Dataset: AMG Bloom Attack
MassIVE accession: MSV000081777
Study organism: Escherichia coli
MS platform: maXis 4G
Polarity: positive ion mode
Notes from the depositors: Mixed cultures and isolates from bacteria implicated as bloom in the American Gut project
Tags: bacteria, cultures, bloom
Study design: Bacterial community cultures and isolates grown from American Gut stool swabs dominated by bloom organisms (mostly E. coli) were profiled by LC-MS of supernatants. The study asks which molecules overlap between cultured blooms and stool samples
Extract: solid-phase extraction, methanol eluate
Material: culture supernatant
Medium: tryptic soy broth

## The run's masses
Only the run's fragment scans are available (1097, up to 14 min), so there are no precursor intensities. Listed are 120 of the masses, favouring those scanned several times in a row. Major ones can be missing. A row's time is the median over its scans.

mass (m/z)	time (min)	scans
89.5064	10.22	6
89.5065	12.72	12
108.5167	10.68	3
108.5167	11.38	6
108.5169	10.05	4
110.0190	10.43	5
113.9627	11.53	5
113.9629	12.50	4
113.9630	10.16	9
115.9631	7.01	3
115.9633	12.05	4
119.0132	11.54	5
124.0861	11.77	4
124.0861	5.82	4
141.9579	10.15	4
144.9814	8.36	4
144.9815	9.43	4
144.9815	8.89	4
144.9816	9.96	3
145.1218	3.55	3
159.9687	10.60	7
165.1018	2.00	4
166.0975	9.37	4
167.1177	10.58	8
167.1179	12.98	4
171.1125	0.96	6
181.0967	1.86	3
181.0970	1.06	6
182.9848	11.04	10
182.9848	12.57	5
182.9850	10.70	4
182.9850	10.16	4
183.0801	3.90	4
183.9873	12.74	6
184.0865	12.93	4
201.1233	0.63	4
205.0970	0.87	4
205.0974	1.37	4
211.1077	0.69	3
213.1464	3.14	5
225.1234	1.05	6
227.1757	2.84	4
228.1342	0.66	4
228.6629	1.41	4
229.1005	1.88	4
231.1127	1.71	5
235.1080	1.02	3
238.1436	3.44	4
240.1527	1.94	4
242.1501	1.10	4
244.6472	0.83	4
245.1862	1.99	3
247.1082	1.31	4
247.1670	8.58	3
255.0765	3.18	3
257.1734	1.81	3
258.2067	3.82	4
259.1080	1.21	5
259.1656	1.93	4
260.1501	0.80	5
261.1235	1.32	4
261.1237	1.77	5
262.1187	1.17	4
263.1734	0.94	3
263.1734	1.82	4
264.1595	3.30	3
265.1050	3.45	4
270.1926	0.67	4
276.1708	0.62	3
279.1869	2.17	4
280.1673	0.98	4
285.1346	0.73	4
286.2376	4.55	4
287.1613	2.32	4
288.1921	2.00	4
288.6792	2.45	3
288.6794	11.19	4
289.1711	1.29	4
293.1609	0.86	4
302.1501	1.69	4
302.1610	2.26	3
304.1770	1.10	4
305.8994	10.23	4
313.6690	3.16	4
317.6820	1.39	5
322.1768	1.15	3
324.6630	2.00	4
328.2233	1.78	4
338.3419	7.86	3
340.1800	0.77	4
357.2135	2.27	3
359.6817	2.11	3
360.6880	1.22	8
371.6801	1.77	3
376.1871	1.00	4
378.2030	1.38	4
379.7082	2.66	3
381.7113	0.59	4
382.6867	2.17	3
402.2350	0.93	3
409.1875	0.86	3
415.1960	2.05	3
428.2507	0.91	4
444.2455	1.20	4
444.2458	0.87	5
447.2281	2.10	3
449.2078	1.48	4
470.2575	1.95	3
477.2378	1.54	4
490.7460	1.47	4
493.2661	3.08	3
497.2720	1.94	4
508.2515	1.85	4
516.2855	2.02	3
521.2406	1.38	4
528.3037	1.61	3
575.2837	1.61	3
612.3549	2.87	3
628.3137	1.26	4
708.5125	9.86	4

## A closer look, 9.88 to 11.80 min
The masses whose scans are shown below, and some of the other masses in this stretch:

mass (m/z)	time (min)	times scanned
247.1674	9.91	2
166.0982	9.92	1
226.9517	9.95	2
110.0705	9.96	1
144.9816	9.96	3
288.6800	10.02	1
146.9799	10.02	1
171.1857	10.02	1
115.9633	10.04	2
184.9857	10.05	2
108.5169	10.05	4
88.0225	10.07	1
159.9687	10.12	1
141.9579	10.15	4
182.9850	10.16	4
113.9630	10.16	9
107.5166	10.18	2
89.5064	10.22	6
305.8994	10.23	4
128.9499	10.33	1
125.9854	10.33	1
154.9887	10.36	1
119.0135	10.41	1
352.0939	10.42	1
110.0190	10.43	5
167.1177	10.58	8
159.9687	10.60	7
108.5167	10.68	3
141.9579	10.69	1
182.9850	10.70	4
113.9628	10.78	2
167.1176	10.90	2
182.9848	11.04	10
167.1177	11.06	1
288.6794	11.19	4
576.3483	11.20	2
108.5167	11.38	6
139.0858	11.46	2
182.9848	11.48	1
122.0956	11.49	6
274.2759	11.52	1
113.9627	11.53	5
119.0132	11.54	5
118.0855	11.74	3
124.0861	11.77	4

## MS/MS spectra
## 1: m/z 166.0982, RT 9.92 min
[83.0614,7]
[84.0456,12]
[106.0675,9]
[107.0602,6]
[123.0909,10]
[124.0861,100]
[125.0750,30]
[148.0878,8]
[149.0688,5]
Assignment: Ion C8H12N3O+, likely [M+H]+ of C8H11N3O; structure open.
Structure candidates for C8H11N3O [M+H]+, most likely first:
  6% N-(2,4-diaminophenyl)acetamide, CC(=O)Nc1ccc(N)cc1N
  5% CC(=O)Nc1ccc(C)c(N)n1 (in silico)
  4% CC(=O)Nc1nc(N)ccc1C (in silico)
  4% CC(=O)Nc1cc(C)cc(N)n1 (in silico)
  81% not listed
Fragment ions:
  149.0688 C8H9N2O+ (loss of NH3)
  124.0861 C6H10N3+ (loss of C2H2O)
  123.0909 C7H11N2+ (loss of HNCO)
  107.0602 C6H7N2+ (loss of C2H5NO)
  84.0456 C4H6NO+ (loss of C4H6N2)
  83.0614 C4H7N2+ (loss of C4H5NO)

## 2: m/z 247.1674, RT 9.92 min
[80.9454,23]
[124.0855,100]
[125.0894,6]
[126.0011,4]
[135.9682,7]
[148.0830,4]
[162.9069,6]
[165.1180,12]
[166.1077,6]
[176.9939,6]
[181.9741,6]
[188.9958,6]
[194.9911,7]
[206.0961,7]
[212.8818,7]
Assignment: Composition C12H19N6+; not identified further. This scan alone may not settle the call.
Fragment ions:
  166.1077 C7H12N5+ (loss of C5H7N)
  124.0855 C6H10N3+

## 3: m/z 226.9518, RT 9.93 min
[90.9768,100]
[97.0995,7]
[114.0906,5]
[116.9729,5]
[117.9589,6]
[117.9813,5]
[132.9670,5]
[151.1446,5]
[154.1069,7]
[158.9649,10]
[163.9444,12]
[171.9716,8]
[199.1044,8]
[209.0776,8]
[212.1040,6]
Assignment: Reads as salt cluster ion. This scan alone may not settle the call.

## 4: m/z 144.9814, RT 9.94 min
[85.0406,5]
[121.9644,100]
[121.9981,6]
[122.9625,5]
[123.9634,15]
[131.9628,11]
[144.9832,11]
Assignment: Reads as inorganic or metal-containing ion.

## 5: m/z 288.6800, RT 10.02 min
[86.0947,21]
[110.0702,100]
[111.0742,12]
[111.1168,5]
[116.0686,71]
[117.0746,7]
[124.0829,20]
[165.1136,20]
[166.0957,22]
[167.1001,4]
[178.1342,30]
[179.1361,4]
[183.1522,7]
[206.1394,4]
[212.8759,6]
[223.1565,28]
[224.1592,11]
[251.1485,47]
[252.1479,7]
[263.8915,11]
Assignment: Small ions: 86.0947 C5H12N+. Possible markers: 86.0947 (leucine or isoleucine immonium). Formula: undetermined. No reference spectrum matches.

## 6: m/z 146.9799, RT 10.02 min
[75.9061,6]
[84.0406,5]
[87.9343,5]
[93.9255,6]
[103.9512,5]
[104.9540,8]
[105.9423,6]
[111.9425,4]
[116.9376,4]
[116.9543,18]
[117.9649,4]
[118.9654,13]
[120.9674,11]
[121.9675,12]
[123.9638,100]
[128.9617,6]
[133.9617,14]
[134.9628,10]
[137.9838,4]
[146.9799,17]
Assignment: Reads as inorganic or metal-containing ion.

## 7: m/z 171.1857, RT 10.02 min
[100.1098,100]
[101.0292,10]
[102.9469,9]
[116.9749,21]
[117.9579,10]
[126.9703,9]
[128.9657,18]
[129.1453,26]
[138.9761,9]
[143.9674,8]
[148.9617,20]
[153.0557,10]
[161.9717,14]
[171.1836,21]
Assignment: Ion formula probably C10H23N2+. This scan alone may not settle the call. Some main peaks are unassigned, so the spectrum may be mixed.

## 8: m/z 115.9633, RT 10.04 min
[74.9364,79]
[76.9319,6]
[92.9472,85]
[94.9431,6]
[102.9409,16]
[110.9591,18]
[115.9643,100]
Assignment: Reads as inorganic or metal-containing ion.

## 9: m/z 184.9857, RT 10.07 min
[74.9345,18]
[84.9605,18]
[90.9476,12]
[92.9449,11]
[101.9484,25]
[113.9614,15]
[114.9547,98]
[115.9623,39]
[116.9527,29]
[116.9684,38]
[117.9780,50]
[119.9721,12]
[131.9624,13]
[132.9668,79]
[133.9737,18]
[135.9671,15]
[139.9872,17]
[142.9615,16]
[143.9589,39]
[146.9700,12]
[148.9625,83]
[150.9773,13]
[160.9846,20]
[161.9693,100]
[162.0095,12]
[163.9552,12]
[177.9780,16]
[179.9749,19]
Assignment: Reads as inorganic or metal-containing ion.

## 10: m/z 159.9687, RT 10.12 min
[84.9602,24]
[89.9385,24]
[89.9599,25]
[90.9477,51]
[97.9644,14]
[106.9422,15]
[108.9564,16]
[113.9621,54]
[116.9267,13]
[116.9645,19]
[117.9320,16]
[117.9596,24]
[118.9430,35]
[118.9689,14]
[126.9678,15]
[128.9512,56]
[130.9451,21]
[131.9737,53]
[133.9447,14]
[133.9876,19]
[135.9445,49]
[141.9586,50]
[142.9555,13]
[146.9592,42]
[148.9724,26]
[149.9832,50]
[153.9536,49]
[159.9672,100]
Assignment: Reads as inorganic or metal-containing ion. This scan alone may not settle the call.

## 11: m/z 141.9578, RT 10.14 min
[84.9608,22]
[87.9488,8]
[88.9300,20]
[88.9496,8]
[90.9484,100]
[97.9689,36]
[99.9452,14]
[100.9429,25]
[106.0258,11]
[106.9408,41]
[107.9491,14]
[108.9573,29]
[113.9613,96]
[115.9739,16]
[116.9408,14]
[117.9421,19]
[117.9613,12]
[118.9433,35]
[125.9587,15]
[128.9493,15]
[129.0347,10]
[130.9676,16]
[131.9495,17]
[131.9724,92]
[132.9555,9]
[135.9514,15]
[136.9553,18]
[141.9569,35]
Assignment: Reads as inorganic or metal-containing ion.

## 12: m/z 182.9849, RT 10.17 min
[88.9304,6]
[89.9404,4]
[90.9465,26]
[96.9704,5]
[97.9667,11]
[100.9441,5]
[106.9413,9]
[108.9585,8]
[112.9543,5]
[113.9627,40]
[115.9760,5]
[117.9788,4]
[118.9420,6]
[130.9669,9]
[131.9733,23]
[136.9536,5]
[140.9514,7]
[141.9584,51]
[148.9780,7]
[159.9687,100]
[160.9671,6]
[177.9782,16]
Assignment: Reads as inorganic or metal-containing ion.

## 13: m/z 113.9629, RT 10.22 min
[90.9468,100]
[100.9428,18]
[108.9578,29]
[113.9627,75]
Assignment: Probably not a sample metabolite as such: iron adduct ion, FeC2H4NO+. This scan alone may not settle the call.

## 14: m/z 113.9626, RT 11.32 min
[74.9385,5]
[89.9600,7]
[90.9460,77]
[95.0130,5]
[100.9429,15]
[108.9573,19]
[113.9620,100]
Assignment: Probably not a sample metabolite as such: iron adduct ion, FeC2H4NO+. This scan alone may not settle the call.

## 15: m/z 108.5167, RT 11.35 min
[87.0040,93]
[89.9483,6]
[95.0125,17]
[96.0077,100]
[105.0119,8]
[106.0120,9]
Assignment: Formula: undetermined. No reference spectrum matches.

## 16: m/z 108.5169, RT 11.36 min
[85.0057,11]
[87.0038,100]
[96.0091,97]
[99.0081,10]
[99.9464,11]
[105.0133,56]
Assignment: Formula: undetermined. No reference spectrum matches.

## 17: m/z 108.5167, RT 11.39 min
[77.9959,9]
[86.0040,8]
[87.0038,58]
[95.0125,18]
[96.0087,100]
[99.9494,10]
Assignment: Formula: undetermined. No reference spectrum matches.

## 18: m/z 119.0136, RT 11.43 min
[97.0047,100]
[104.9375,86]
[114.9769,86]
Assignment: Reads as inorganic or metal-containing ion. This scan alone may not settle the call.

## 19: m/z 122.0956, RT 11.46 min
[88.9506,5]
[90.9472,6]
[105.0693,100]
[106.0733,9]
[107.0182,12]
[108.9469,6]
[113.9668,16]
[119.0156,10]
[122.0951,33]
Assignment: Ion formula probably C8H12N+.
Fragment ions:
  122.0951 C8H12N+ (precursor)
  105.0693 C8H9+ (loss of NH3)

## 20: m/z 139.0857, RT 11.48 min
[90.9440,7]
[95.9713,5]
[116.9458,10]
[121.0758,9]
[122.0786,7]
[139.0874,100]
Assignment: Composition C7H11N2O+; not identified further. This scan alone may not settle the call.

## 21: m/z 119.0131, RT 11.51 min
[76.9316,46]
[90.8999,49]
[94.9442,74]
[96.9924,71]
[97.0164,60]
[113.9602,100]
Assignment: Reads as inorganic or metal-containing ion. This scan alone may not settle the call.

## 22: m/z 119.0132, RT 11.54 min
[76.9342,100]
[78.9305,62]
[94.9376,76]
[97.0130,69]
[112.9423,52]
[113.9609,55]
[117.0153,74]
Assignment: Reads as inorganic or metal-containing ion. This scan alone may not settle the call.

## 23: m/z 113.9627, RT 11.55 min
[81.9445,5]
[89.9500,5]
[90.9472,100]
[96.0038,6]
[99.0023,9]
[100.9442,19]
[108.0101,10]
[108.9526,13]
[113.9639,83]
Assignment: Probably not a sample metabolite as such: iron adduct ion, FeC2H4NO+. This scan alone may not settle the call.

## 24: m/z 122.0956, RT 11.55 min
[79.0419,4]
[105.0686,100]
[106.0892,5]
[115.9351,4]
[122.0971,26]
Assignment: Ion formula probably C8H12N+.
Fragment ions:
  122.0971 C8H12N+ (precursor)
  105.0686 C8H9+ (loss of NH3)

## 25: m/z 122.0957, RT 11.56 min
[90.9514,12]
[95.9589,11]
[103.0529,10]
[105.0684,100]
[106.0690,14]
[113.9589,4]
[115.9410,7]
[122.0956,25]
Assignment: Composition C8H12N+; not identified further. Class: Benzene and substituted derivatives. This scan alone may not settle the call.
Fragment ions:
  122.0956 C8H12N+ (precursor)
  105.0684 C8H9+ (loss of NH3)

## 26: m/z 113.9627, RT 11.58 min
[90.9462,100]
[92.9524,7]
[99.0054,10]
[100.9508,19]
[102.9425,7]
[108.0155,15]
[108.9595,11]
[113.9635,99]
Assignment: Reads as inorganic or metal-containing ion.

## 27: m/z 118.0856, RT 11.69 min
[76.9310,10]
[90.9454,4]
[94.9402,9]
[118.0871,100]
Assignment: Ion formula probably C5H12NO2+. This scan alone may not settle the call.

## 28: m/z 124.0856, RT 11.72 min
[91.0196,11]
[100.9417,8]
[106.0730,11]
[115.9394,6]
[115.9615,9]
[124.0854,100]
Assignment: Composition C6H10N3+; not identified further. This scan alone may not settle the call.

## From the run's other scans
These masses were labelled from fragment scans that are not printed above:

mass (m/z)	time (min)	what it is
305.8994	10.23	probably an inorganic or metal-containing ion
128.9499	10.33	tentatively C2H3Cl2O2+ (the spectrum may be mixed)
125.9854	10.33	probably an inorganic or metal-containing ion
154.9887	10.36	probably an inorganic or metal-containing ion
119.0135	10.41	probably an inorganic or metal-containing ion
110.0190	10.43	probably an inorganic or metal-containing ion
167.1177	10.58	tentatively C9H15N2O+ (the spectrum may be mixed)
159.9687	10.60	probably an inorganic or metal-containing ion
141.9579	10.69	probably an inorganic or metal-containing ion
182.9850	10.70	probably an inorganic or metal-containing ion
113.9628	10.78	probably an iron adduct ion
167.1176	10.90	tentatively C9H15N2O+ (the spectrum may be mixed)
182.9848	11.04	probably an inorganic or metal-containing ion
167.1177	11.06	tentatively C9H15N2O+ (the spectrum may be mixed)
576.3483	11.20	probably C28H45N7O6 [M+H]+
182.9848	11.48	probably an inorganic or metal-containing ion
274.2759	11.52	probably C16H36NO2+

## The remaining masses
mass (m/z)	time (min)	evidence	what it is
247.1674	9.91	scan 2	probably C12H19N6+
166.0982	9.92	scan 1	probably C8H11N3O [M+H]+
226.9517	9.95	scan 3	probably a salt cluster ion
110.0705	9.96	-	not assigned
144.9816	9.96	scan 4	probably an inorganic or metal-containing ion
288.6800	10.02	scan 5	not assigned
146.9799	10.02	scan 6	probably an inorganic or metal-containing ion
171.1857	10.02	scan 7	tentatively C10H23N2+ (the spectrum may be mixed)
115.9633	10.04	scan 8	probably an inorganic or metal-containing ion
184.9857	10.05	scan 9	probably an inorganic or metal-containing ion
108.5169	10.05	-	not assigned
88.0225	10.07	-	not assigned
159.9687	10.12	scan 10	probably an inorganic or metal-containing ion
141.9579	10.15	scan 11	probably an inorganic or metal-containing ion
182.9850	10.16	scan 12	probably an inorganic or metal-containing ion
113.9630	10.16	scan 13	probably an iron adduct ion
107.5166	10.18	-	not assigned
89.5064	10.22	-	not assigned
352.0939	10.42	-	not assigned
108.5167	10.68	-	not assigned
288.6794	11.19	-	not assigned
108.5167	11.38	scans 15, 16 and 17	not assigned
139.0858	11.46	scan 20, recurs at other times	probably C7H11N2O+ (perhaps background, or a peak's tail)
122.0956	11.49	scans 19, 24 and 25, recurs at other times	tentatively C8H12N+ (perhaps background, or a peak's tail)
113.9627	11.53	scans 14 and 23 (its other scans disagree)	probably an iron adduct ion
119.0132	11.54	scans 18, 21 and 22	probably an inorganic or metal-containing ion
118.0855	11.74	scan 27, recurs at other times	tentatively C5H12NO2+ (perhaps background, or a peak's tail)
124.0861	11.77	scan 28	probably C6H10N3+